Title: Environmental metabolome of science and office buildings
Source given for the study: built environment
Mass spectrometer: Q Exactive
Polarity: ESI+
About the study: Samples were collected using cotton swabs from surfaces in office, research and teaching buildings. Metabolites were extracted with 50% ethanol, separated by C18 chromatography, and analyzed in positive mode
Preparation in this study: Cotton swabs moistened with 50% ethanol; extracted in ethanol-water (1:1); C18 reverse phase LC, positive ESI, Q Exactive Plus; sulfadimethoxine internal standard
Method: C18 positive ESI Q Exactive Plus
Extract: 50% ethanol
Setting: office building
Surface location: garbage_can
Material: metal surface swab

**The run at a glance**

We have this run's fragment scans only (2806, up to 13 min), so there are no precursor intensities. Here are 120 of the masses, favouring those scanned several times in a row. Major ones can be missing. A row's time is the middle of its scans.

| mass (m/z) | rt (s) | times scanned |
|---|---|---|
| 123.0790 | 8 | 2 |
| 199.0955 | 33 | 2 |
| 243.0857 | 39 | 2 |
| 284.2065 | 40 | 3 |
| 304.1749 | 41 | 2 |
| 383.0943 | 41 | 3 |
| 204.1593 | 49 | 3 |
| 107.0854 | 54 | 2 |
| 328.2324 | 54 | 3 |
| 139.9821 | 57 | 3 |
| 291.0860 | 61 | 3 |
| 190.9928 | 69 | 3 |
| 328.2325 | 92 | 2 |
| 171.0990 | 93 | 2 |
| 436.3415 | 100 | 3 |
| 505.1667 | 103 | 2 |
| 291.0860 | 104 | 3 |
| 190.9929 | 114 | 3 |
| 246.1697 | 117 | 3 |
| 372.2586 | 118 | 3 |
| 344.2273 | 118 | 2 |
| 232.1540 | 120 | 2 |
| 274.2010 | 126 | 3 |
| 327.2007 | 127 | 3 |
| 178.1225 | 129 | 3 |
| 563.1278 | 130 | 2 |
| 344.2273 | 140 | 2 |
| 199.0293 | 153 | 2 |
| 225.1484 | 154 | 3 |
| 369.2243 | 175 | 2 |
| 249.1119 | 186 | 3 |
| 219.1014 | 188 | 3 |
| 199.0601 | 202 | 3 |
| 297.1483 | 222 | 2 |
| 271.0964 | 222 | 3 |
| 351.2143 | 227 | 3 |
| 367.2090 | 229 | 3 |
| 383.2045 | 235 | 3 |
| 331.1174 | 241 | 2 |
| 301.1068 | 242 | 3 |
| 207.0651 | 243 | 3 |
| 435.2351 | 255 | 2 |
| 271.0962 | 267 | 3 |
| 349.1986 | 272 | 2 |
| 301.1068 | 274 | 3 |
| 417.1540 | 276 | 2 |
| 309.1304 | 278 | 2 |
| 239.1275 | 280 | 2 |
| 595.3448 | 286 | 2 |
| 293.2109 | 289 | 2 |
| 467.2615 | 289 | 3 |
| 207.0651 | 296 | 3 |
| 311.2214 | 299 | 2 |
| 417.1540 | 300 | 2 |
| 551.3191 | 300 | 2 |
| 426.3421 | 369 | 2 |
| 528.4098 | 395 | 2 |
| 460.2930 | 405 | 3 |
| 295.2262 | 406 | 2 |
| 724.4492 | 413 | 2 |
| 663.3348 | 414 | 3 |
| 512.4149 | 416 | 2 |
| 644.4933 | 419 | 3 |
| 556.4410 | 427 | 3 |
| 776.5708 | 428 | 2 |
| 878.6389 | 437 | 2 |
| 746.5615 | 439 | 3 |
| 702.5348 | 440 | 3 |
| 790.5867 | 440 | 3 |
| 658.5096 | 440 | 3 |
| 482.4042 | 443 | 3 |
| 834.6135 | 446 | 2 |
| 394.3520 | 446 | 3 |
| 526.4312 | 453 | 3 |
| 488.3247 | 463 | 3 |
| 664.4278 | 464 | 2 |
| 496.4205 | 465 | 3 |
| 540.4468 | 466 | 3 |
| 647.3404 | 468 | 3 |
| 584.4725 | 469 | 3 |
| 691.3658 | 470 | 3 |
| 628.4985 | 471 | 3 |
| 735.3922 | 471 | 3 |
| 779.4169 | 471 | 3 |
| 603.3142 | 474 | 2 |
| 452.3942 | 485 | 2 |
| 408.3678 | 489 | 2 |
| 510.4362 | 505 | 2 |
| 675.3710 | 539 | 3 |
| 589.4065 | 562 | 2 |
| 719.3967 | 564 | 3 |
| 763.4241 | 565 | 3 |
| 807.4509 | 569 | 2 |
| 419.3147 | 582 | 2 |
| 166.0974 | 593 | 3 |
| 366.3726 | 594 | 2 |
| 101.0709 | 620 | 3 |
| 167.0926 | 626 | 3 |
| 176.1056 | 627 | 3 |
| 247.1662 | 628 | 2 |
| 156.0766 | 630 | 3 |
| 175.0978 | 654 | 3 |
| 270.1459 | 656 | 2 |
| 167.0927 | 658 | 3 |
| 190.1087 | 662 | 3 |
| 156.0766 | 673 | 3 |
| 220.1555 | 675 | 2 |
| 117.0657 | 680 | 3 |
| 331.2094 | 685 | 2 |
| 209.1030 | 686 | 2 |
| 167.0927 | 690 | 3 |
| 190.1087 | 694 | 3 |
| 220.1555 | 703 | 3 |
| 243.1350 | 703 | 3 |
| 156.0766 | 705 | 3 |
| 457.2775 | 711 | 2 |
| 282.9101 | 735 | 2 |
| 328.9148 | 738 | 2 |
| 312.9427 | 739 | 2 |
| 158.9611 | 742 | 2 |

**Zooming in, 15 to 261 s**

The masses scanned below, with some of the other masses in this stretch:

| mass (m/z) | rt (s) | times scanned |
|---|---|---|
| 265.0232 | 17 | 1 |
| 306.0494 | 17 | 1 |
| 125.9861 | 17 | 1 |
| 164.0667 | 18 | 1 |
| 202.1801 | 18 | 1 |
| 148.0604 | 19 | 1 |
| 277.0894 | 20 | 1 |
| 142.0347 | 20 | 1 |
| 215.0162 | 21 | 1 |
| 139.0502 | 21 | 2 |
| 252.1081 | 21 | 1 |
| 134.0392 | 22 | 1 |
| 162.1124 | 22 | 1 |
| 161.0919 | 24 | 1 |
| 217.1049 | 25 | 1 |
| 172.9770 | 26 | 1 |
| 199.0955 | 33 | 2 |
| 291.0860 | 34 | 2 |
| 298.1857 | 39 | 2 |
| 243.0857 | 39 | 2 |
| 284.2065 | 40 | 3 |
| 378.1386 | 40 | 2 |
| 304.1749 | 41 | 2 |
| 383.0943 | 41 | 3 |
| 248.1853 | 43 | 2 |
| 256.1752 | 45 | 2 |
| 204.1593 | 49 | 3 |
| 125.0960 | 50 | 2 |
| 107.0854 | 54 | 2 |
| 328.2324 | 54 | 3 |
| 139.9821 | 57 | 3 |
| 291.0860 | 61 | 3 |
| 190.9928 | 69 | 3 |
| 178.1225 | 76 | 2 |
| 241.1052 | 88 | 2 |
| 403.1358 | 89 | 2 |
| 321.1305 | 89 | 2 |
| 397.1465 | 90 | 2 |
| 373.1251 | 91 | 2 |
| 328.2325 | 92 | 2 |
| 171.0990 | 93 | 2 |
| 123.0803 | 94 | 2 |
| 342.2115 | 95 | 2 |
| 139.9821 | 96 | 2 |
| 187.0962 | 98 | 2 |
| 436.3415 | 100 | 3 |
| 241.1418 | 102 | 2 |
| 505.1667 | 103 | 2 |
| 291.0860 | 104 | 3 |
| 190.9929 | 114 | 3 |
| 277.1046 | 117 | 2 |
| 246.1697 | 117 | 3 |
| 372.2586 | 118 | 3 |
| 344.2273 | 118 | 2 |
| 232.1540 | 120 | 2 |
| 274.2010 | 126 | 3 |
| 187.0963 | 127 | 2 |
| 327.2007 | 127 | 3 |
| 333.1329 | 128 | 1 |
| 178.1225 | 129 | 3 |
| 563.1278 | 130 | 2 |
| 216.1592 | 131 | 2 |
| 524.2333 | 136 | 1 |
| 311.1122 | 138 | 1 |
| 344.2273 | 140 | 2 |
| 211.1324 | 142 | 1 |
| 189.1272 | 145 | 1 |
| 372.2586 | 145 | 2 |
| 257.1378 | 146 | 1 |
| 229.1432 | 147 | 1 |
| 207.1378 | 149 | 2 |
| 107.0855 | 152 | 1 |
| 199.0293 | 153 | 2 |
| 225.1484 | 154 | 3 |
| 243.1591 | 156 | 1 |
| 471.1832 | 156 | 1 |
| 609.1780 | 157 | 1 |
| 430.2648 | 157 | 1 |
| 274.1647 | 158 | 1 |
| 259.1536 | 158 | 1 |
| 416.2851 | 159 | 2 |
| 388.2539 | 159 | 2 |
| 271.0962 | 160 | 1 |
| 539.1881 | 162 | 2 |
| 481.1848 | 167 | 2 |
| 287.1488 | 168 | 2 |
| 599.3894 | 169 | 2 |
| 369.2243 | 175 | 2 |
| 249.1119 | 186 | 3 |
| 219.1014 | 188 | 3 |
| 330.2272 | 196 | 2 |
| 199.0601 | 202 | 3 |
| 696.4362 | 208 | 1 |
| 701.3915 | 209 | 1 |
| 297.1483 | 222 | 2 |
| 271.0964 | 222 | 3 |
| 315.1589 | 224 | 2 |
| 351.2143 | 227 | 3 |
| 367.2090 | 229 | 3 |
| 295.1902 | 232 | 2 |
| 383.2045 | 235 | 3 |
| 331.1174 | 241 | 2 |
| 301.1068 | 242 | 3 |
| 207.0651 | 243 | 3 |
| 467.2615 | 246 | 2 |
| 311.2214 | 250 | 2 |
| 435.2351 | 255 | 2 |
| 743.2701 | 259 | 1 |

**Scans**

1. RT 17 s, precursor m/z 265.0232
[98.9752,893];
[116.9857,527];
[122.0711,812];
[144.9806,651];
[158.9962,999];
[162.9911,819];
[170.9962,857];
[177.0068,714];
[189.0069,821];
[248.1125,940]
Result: Probably not a sample metabolite as such: calcium adduct ion, CaC7H13O8+.

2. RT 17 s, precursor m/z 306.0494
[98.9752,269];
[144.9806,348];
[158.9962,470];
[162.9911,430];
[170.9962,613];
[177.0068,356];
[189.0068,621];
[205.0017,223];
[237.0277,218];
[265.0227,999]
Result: Likely metal adduct ion.

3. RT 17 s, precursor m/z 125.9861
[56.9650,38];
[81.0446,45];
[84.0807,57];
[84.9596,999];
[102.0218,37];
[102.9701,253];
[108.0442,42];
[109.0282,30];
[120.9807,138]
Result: Probably not a sample metabolite as such: calcium adduct ion, CaC3H4NO2+.

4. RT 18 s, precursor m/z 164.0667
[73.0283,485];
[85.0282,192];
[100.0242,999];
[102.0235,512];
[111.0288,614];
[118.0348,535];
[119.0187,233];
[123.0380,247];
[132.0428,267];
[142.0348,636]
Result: By mass alone: 85.0282 C4H5O2+, 73.0283 C3H5O2+. No confident formula. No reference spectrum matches.

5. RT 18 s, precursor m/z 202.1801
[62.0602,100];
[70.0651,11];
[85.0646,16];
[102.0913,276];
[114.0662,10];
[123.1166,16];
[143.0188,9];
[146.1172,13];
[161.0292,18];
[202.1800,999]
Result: [M+H]+ of C11H23NO2, probably 4-Hydroxy-1-(2-hydroxyethyl)-2,2,6,6-tetramethylpiperidine, CC1(C)CC(O)CC(C)(C)N1CCO.
Peak assignments: 62.0602 = C2H8NO+ loss of C9H16O; 70.0651 = C4H8N+ loss of C7H16O2; 85.0646 = C5H9O+ loss of C6H15NO; 102.0913 = C5H12NO+ loss of C6H12O; 123.1166 = C9H15+; 146.1172 = C7H16NO2+ loss of C4H8; 202.1800 = C11H24NO2+ (precursor)
Candidates for C11H23NO2 [M+H]+, with the chance of each: 4-Hydroxy-1-(2-hydroxyethyl)-2,2,6,6-tetramethylpiperidine, CC1(C)CC(O)CC(C)(C)N1CCO: 0.77; 1-(2-hydroxyethyl)-2,2,5,6-tetramethylpiperidin-4-ol, CC1C(O)CC(C)(C)N(CCO)C1C: 0.04; 1-(2-hydroxyethyl)-2,2,5,5-tetramethylpiperidin-4-ol, CC1(C)CN(CCO)C(C)(C)CC1O: 0.04; other: 0.15

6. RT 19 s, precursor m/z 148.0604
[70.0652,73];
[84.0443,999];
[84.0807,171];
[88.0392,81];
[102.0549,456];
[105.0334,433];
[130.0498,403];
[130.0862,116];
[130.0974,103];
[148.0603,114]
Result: [M+H]+ of C5H9NO4; best candidate, uncertain: glutamic acid, NC(CCC(=O)O)C(=O)O.
Peak assignments: 70.0652 = C4H8N+ loss of CH2O4; 84.0443 = C4H6NO+ loss of CH2O2 + H2O; 88.0392 = C3H6NO2+ loss of C2H4O2; 102.0549 = C4H8NO2+ loss of CH2O2; 130.0498 = C5H8NO3+ loss of H2O; 148.0603 = C5H10NO4+ (precursor)
Candidates for C5H9NO4 [M+H]+, with the chance of each: glutamic acid, NC(CCC(=O)O)C(=O)O: 0.58; other: 0.42

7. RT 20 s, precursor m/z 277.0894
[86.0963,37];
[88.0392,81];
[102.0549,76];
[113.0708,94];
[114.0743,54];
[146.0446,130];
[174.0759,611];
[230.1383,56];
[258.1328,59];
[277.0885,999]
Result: Ion formula C9H18NaO8+; adduct and structure open. Possibly formed in the source.

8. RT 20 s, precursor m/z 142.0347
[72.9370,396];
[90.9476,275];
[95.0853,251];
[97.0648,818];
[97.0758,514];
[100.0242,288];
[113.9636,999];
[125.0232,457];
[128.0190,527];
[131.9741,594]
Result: Neutral losses: C2H2O to 100.0242. No confident formula. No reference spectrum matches.

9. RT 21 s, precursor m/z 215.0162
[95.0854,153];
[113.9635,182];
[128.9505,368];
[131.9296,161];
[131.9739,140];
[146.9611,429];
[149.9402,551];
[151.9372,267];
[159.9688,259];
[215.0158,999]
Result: Likely inorganic or metal-containing ion.

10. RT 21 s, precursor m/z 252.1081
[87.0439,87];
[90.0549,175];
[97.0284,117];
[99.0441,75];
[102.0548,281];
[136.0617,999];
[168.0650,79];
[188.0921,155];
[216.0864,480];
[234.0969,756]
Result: Ion formula probably C9H18NO7+. Another ion of the same compound would help confirm this.
Peak assignments: 87.0439 = C4H7O2+ loss of C5H11NO5; 90.0549 = C3H8NO2+ loss of C6H10O5; 97.0284 = C5H5O2+; 99.0441 = C5H7O2+ loss of C4H11NO5; 102.0548 = C4H8NO2+ loss of C5H10O5; 168.0650 = C8H10NO3+; 188.0921 = C8H14NO4+ loss of CH2O2 + H2O; 216.0864 = C9H14NO5+ loss of 2 H2O; 234.0969 = C9H16NO6+ loss of H2O

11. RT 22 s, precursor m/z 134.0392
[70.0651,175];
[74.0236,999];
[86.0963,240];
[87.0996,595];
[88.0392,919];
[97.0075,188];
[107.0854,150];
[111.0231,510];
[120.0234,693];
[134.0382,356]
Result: No confident formula. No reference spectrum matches.

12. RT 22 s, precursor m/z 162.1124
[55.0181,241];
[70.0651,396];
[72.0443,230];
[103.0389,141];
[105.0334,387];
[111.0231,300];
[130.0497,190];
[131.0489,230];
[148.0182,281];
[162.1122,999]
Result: Ion formula probably C7H16NO3+.

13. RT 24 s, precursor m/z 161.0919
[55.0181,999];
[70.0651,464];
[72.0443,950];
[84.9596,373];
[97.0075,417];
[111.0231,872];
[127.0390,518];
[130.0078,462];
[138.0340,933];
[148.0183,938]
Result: Ion formula C6H13N2O3+; adduct and structure open. This scan alone may not settle the call. Some main peaks are unassigned, so the spectrum may be mixed.

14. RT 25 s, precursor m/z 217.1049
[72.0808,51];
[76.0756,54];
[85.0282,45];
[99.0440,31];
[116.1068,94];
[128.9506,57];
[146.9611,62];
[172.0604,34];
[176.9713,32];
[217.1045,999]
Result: Ion formula probably C9H14N4NaO+. This scan alone may not settle the call.

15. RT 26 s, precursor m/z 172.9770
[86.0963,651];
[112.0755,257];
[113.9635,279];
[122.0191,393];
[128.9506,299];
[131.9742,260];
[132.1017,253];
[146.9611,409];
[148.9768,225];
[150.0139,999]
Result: Probably not a sample metabolite as such: iron adduct ion, FeC4H7NO3+.

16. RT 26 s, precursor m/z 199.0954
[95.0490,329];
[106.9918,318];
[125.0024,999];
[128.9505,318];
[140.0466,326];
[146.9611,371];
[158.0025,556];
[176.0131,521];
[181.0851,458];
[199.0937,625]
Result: Neutral losses: H2O to 181.0851. By mass alone: 95.0490 C6H7O+. No confident formula. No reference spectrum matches.

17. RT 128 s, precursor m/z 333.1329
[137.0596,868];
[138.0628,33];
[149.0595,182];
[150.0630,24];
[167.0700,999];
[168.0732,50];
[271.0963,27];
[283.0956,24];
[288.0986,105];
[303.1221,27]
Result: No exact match. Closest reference: Epiafzelechin Trimethyl Ether, COc1ccc(C2Oc3cc(OC)cc(OC)c3CC2O)cc1 ([M+H]+ 317.1384), shifted by +15.9949 (+O). 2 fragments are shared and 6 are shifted. Likely C18H20O6, observed as [M+H]+. Treat the relationship as a lead only.
Peak assignments: 137.0596 = C8H9O2+ loss of C10H12O4; 167.0700 = C9H11O3+ loss of C9H10O3

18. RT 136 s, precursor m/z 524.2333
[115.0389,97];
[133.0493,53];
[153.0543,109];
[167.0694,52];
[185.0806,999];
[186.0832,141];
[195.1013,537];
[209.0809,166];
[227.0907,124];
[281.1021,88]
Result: Ion C22H38NO13+, likely [M+NH4]+ of C22H34O13; structure open.
Peak assignments: 115.0389 = C5H7O3+; 133.0493 = C5H9O4+; 153.0543 = C8H9O3+; 167.0694 = C9H11O3+; 185.0806 = C9H13O4+; 195.1013 = C11H15O3+; 209.0809 = C11H13O4+; 227.0907 = C11H15O5+; 281.1021 = C14H17O6+

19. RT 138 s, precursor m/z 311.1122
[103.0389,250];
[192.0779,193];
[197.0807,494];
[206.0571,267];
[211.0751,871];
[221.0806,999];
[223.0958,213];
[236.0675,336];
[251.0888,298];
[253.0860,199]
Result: Ion formula probably C15H19O7+.
Peak assignments: 103.0389 = C4H7O3+; 192.0779 = C11H12O3+•; 197.0807 = C10H13O4+ loss of C5H6O3; 206.0571 = C11H10O4+•; 211.0751 = C14H11O2+; 221.0806 = C12H13O4+ loss of C3H6O3; 223.0958 = C12H15O4+ loss of C3H4O3; 236.0675 = C12H12O5+•

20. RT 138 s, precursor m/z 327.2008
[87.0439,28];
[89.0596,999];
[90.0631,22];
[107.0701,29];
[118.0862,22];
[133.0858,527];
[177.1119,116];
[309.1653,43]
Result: Best structure, with high confidence: heptaethylene glycol, OCCOCCOCCOCCOCCOCCOCCO (C14H30O8, [M+H]+). Likely class: Organooxygen compounds.
Peak assignments: 89.0596 = C4H9O2+ (piece *CCOCCO); 133.0858 = C6H13O3+ (piece *CCOCCOCCO); 177.1119 = C8H17O4+ (piece *CCOCCOCCOCCO)
Candidates for C14H30O8 [M+H]+, with the chance of each: heptaethylene glycol, OCCOCCOCCOCCOCCOCCOCCO: 0.97; other: 0.03

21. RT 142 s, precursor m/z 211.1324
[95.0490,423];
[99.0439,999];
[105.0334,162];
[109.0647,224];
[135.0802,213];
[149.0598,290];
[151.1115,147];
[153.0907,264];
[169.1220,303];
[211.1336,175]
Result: Ion formula C12H19O3+; adduct and structure open.
Peak assignments: 95.0490 = C6H7O+ loss of C6H12O2; 99.0439 = C5H7O2+ loss of C7H12O; 105.0334 = C7H5O+; 109.0647 = C7H9O+ loss of C5H10O2; 135.0802 = C9H11O+ loss of C3H8O2; 149.0598 = C9H9O2+; 151.1115 = C10H15O+ loss of C2H4O2; 153.0907 = C9H13O2+ loss of C3H6O; 169.1220 = C10H17O2+ loss of C2H2O; 211.1336 = C12H19O3+ (precursor)

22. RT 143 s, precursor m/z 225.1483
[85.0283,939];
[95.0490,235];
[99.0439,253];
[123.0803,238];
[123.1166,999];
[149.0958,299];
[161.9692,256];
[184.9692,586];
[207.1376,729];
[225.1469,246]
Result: Ion formula C13H21O3+; adduct and structure open.
Peak assignments: 85.0283 = C4H5O2+ loss of C9H16O; 95.0490 = C6H7O+ loss of C7H14O2; 99.0439 = C5H7O2+ loss of C8H14O; 123.0803 = C8H11O+ loss of C5H10O2; 123.1166 = C9H15+ loss of C4H6O3; 149.0958 = C10H13O+ loss of C3H8O2; 207.1376 = C13H19O2+ loss of H2O; 225.1469 = C13H21O3+ (precursor)

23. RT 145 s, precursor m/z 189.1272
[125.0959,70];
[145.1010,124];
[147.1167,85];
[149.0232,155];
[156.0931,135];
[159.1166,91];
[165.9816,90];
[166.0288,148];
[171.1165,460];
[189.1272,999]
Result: Ion formula C13H17O+; adduct and structure open.
Peak assignments: 125.0959 = C8H13O+ loss of C5H4; 145.1010 = C11H13+ loss of C2H4O; 147.1167 = C11H15+ loss of C2H2O; 156.0931 = C12H12+•; 159.1166 = C12H15+ loss of CH2O; 171.1165 = C13H15+ loss of H2O; 189.1272 = C13H17O+ (precursor)

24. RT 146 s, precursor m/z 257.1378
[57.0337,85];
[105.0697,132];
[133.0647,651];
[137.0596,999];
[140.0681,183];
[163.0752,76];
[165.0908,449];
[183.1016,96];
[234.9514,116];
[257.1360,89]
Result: Ion formula probably C13H21O5+.
Peak assignments: 57.0337 = C3H5O+; 105.0697 = C8H9+ loss of C5H12O5; 133.0647 = C9H9O+; 137.0596 = C8H9O2+ loss of C5H12O3; 163.0752 = C10H11O2+; 165.0908 = C10H13O2+ loss of C3H8O3; 183.1016 = C10H15O3+ loss of C3H6O2; 257.1360 = C13H21O5+ (precursor)
Candidates for C13H20O5 [M+H]+, with the chance of each: 2-[4-(3-Hydroxypropyl)-2-methoxyphenoxy]-1,3-propanediol, COc1cc(CCCO)ccc1OC(CO)CO: 0.42; other: 0.58

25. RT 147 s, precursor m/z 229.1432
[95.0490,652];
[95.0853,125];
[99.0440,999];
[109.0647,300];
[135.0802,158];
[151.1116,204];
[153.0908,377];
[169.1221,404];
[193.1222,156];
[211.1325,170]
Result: Ion formula C12H21O4+; adduct and structure open.
Peak assignments: 95.0490 = C6H7O+ loss of C6H14O3; 95.0853 = C7H11+ loss of C5H10O4; 99.0440 = C5H7O2+ loss of C7H14O2; 109.0647 = C7H9O+ loss of C5H12O3; 135.0802 = C9H11O+; 151.1116 = C10H15O+ loss of C2H6O3; 153.0908 = C9H13O2+ loss of C3H8O2; 169.1221 = C10H17O2+ loss of C2H4O2; 193.1222 = C12H17O2+ loss of 2 H2O; 211.1325 = C12H19O3+ loss of H2O

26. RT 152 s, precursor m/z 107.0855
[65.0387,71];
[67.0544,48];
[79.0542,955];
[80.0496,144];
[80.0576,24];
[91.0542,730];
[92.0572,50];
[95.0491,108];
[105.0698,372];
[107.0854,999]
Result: Ion formula C8H11+; adduct and structure open. Possibly formed in the source.
Peak assignments: 65.0387 = C5H5+ loss of C3H6; 67.0544 = C5H7+ loss of C3H4; 79.0542 = C6H7+ loss of C2H4; 91.0542 = C7H7+ loss of CH4; 107.0854 = C8H11+ (precursor)

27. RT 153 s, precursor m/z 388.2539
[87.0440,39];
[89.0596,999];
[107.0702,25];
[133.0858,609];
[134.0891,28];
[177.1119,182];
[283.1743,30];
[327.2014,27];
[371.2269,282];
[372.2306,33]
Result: Best structure, with high confidence: Octaethylene glycol, OCCOCCOCCOCCOCCOCCOCCOCCO (C16H34O9, [M+NH4]+).
Peak assignments: 89.0596 = C4H9O2+ (piece *CCOCCO); 133.0858 = C6H13O3+ (piece *CCOCCOCCO); 177.1119 = C8H17O4+ (piece *CCOCCOCCOCCO); 371.2269 = C16H35O9+ loss of NH3
Candidates for C16H34O9 [M+NH4]+, with the chance of each: Octaethylene glycol, OCCOCCOCCOCCOCCOCCOCCOCCO: 0.90; other: 0.10

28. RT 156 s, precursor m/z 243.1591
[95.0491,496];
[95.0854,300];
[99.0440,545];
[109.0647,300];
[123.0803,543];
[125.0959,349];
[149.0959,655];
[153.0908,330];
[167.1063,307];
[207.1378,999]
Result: Ion C13H23O4+, likely [M+H]+ of C13H22O4; structure open.
Peak assignments: 95.0491 = C6H7O+ loss of C7H16O3; 95.0854 = C7H11+ loss of C6H12O4; 99.0440 = C5H7O2+ loss of C8H16O2; 109.0647 = C7H9O+ loss of C6H14O3; 123.0803 = C8H11O+ loss of C5H12O3; 125.0959 = C8H13O+ loss of C5H10O3; 149.0959 = C10H13O+; 153.0908 = C9H13O2+ loss of C4H10O2; 167.1063 = C10H15O2+ loss of C3H8O2; 207.1378 = C13H19O2+ loss of 2 H2O

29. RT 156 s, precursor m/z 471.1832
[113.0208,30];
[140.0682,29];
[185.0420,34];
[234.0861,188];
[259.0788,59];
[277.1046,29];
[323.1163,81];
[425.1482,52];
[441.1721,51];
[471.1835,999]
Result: Ion C20H32NaO11+, likely [M+Na]+ of C20H32O11; structure open.
Peak assignments: 113.0208 = C3H6NaO3+; 185.0420 = C6H10NaO5+; 234.0861 = C11H15NaO4+•; 259.0788 = C9H16NaO7+; 277.1046 = C13H18NaO5+ loss of C7H14O6; 441.1721 = C19H30NaO10+ loss of CH2O; 471.1835 = C20H32NaO11+ (precursor)
Candidates for C20H32O11 [M+Na]+, with the chance of each: COc1cc(CCCO)cc(OC)c1OC(CO)COC1OC(CO)C(O)C(O)C1O (in silico): 0.12; COc1cc(OC(CO)COC2OC(CO)C(O)C(O)C2O)c(OC)cc1CCCO: 0.10; other: 0.78

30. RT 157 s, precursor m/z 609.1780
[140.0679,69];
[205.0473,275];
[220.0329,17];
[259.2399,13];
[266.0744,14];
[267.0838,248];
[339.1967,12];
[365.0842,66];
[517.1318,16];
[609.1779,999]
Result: Ion C26H34NaO15+, likely [M+Na]+ of C26H34O15; structure open.
Peak assignments: 205.0473 = C9H10NaO4+; 267.0838 = C11H16NaO6+; 365.0842 = C15H18NaO9+; 609.1779 = C26H34NaO15+ (precursor)
Candidates for C26H34O15 [M+Na]+, with the chance of each: COc1cc(C(=O)OCC2OC(OC(CO)C(O)c3cc(OC)c(O)c(OC)c3)C(O)C(O)C2O)cc(OC)c1O: 0.22; COc1cc(C(=O)OCC2OC(Oc3c(OC)cc(C(O)C(O)CO)cc3OC)C(O)C(O)C2O)cc(OC)c1O (in silico): 0.15; other: 0.63

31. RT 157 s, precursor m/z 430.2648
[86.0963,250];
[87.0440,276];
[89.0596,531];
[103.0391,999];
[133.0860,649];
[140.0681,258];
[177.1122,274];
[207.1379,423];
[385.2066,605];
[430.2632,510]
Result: Ion formula C18H40NO10+; adduct and structure open.
Peak assignments: 87.0440 = C4H7O2+; 89.0596 = C4H9O2+; 103.0391 = C4H7O3+; 133.0860 = C6H13O3+; 177.1122 = C8H17O4+; 207.1379 = C13H19O2+; 385.2066 = C16H33O10+ loss of C2H7N; 430.2632 = C18H40NO10+ (precursor)

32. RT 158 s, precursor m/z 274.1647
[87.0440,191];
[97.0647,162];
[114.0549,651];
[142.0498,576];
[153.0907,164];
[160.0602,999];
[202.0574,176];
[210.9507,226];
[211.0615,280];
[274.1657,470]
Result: Ion formula C13H24NO5+; adduct and structure open.
Peak assignments: 87.0440 = C4H7O2+ loss of C9H17NO3; 97.0647 = C6H9O+ loss of C7H15NO4; 153.0907 = C9H13O2+ loss of C4H11NO3; 160.0602 = C6H10NO4+ loss of C7H14O; 274.1657 = C13H24NO5+ (precursor)

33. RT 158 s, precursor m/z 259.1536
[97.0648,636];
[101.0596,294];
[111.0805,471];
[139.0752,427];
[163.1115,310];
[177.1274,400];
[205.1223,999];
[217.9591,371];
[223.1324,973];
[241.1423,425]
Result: Ion formula C13H23O5+; adduct and structure open.
Peak assignments: 97.0648 = C6H9O+ loss of C7H14O4; 101.0596 = C5H9O2+ loss of C8H14O3; 111.0805 = C7H11O+ loss of C6H12O4; 139.0752 = C8H11O2+ loss of C5H12O3; 163.1115 = C11H15O+; 177.1274 = C12H17O+; 205.1223 = C13H17O2+ loss of 3 H2O; 223.1324 = C13H19O3+ loss of 2 H2O; 241.1423 = C13H21O4+ loss of H2O

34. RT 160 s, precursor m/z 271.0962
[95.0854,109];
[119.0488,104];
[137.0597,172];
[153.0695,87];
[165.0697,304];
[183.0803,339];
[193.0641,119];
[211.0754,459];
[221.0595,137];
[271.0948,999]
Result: Ion formula C16H15O4+; adduct and structure open.
Peak assignments: 119.0488 = C8H7O+ loss of C8H8O3; 137.0597 = C8H9O2+ loss of C8H6O2; 153.0695 = C12H9+ loss of C4H6O4; 165.0697 = C13H9+ loss of C3H6O4; 183.0803 = C13H11O+ loss of C3H4O3; 193.0641 = C14H9O+ loss of C2H6O3; 211.0754 = C14H11O2+ loss of C2H4O2; 221.0595 = C15H9O2+; 271.0948 = C16H15O4+ (precursor)

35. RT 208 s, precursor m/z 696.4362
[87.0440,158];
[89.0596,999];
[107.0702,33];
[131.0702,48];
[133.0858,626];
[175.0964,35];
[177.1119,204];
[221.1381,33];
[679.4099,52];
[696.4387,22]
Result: [M+NH4]+ of C30H62O16, probably HO-PEG15-OH, OCCOCCOCCOCCOCCOCCOCCOCCOCCOCCOCCOCCOCCOCCOCCO.
Peak assignments: 87.0440 = C4H7O2+; 89.0596 = C4H9O2+ (piece *CCOCCO); 131.0702 = C6H11O3+; 133.0858 = C6H13O3+ (piece *CCOCCOCCO); 177.1119 = C8H17O4+ (piece *CCOCCOCCOCCO); 679.4099 = C30H63O16+ loss of NH3; 696.4387 = C30H66NO16+ (precursor)
Candidates for C30H62O16 [M+NH4]+, with the chance of each: HO-PEG15-OH, OCCOCCOCCOCCOCCOCCOCCOCCOCCOCCOCCOCCOCCOCCOCCO: 0.89; other: 0.11

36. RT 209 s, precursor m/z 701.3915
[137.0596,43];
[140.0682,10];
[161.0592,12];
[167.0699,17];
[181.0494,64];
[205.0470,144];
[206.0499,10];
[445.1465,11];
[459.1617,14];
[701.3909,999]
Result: Comes out with scan 35, and the two masses fit one molecule, C30H62O16, as [M+NH4]+ there and [M+Na]+ here. [M+Na]+ of C30H62O16, probably HO-PEG15-OH, OCCOCCOCCOCCOCCOCCOCCOCCOCCOCCOCCOCCOCCOCCOCCO. Another ion of the same compound would help confirm this.
Peak assignments: 137.0596 = C8H9O2+; 161.0592 = C10H9O2+; 167.0699 = C9H11O3+; 181.0494 = C9H9O4+; 701.3909 = C30H62NaO16+ (precursor)

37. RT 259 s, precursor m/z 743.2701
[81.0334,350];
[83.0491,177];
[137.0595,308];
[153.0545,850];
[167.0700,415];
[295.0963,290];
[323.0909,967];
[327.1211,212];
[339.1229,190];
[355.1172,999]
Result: By mass alone: 153.0545 C8H9O3+, 83.0491 C5H7O+, 81.0334 C5H5O+. Candidate ion formulas, none certain: C42H39N4O9+, score 0.13. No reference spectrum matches.

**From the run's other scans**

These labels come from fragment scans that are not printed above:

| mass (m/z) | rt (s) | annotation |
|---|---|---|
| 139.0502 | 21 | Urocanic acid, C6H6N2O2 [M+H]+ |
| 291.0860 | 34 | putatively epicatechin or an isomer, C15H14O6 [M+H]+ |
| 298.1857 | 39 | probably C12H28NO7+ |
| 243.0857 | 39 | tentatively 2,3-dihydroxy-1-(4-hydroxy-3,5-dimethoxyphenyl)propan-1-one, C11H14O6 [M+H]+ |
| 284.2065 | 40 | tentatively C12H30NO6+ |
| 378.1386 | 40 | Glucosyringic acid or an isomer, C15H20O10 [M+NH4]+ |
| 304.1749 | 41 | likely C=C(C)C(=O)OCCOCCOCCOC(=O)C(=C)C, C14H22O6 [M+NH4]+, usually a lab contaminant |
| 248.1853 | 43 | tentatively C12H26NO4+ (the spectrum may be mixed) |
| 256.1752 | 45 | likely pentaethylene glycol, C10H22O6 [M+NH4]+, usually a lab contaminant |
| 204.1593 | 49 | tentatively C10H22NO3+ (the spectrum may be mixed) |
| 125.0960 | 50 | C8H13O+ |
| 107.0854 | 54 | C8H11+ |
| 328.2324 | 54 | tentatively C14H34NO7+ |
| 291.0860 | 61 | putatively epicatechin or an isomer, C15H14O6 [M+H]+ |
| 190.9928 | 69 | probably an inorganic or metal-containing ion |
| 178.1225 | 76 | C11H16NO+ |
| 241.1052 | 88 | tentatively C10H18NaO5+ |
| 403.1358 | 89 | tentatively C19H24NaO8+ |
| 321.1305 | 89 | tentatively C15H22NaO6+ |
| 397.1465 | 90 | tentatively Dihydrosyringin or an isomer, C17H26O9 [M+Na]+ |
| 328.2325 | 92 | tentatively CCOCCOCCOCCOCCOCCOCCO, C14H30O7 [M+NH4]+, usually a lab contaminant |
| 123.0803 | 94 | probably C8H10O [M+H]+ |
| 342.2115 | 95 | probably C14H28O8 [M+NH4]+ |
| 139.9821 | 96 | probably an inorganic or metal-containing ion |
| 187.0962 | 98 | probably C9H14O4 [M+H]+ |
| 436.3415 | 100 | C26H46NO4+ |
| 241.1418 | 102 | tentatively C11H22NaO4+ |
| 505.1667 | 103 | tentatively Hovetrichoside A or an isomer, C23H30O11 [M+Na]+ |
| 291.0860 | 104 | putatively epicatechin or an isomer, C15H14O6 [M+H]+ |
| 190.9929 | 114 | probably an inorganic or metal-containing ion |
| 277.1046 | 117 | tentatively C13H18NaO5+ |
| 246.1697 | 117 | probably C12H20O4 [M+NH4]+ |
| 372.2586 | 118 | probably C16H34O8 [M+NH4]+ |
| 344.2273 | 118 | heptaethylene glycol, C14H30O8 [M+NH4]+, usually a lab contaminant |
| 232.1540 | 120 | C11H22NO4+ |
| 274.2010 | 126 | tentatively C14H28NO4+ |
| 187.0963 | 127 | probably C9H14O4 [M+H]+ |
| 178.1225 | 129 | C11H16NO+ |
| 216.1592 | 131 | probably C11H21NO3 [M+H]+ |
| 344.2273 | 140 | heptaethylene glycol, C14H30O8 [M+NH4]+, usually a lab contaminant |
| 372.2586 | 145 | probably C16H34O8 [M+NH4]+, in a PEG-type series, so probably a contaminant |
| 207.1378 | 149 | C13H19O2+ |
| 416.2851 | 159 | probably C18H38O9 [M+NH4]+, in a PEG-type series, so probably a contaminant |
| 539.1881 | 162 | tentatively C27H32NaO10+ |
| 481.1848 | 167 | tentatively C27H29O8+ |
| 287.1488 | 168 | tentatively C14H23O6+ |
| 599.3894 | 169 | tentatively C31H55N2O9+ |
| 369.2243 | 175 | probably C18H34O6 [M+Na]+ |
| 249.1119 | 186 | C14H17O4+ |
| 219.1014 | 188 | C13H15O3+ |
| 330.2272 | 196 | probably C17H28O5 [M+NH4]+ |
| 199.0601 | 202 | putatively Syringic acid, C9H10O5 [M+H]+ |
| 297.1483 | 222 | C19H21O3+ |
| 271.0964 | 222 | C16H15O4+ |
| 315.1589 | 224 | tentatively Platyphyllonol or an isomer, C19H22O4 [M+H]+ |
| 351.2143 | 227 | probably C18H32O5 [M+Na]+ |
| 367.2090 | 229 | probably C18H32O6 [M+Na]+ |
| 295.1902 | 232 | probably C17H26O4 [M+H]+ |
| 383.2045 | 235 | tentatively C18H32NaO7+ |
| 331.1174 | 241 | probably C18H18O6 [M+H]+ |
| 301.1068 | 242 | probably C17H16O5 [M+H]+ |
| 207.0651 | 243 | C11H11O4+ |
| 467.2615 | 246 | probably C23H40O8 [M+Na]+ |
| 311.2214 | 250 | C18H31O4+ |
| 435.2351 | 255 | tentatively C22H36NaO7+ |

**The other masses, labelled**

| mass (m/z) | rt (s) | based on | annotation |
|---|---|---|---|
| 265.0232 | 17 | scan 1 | probably a calcium adduct ion |
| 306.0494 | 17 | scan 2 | probably a metal adduct ion |
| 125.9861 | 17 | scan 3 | probably a calcium adduct ion |
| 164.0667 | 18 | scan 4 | no label |
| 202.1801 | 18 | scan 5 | likely 4-Hydroxy-1-(2-hydroxyethyl)-2,2,6,6-tetramethylpiperidine, C11H23NO2 [M+H]+, usually a lab contaminant |
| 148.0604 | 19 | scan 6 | tentatively glutamic acid, C5H9NO4 [M+H]+ |
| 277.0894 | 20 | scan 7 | probably C9H18NaO8+ |
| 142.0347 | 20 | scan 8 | no label |
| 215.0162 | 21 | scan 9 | probably an inorganic or metal-containing ion |
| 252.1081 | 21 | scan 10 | tentatively C9H18NO7+ |
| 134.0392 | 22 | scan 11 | no label |
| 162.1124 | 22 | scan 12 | tentatively C7H16NO3+ |
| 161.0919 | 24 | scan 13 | probably C6H13N2O3+ (the spectrum may be mixed) |
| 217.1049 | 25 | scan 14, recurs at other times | tentatively C9H14N4NaO+ (perhaps background, or a peak's tail) |
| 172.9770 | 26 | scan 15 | probably an iron adduct ion |
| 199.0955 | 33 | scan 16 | no label |
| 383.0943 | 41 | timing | probably [M+Na]+ of the molecule that gives 378.1386 (Glucosyringic acid or an isomer) |
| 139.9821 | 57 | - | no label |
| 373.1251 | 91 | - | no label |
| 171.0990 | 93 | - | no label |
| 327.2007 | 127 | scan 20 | heptaethylene glycol, C14H30O8 [M+H]+, usually a lab contaminant |
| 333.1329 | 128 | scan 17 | probably C18H20O6 [M+H]+ |
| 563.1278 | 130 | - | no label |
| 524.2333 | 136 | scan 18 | probably C22H34O13 [M+NH4]+ |
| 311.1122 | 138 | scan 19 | tentatively C15H19O7+ |
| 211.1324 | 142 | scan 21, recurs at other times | C12H19O3+ (perhaps background, or a peak's tail) |
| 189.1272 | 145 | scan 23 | C13H17O+ |
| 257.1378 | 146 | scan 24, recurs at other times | tentatively C13H21O5+ (perhaps background, or a peak's tail) |
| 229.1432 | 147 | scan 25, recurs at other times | C12H21O4+ (perhaps background, or a peak's tail) |
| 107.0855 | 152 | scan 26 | C8H11+ |
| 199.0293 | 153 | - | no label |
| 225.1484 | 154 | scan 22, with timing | probably [M+H-H2O]+ of the molecule that gives 243.1591 (C13H22O4) |
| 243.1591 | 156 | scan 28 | probably C13H22O4 [M+H]+ |
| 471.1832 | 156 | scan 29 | probably C20H32O11 [M+Na]+ |
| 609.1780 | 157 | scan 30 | probably C26H34O15 [M+Na]+ |
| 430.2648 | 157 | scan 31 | C18H40NO10+ |
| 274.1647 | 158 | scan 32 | C13H24NO5+ |
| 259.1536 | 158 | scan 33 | C13H23O5+ |
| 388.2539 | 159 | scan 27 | Octaethylene glycol, C16H34O9 [M+NH4]+, usually a lab contaminant |
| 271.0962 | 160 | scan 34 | C16H15O4+ |
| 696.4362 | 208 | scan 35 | likely HO-PEG15-OH, C30H62O16 [M+NH4]+, usually a lab contaminant |
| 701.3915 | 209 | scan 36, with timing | probably [M+Na]+ of the molecule that gives 696.4362 (likely HO-PEG15-OH), usually a lab contaminant |
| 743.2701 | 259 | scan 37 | no label |

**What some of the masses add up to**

- At 40 s, 2 masses probably come from one molecule, Glucosyringic acid or an isomer (C15H20O10): 378.1386 [M+NH4]+ and 383.0943 [M+Na]+.
- At 156 s, 2 masses probably come from one molecule, C13H22O4: 243.1591 [M+H]+ and 225.1484 [M+H-H2O]+.
- At 208 s, 2 masses probably come from one molecule, likely HO-PEG15-OH (C30H62O16), usually a lab contaminant: 696.4362 [M+NH4]+ and 701.3915 [M+Na]+.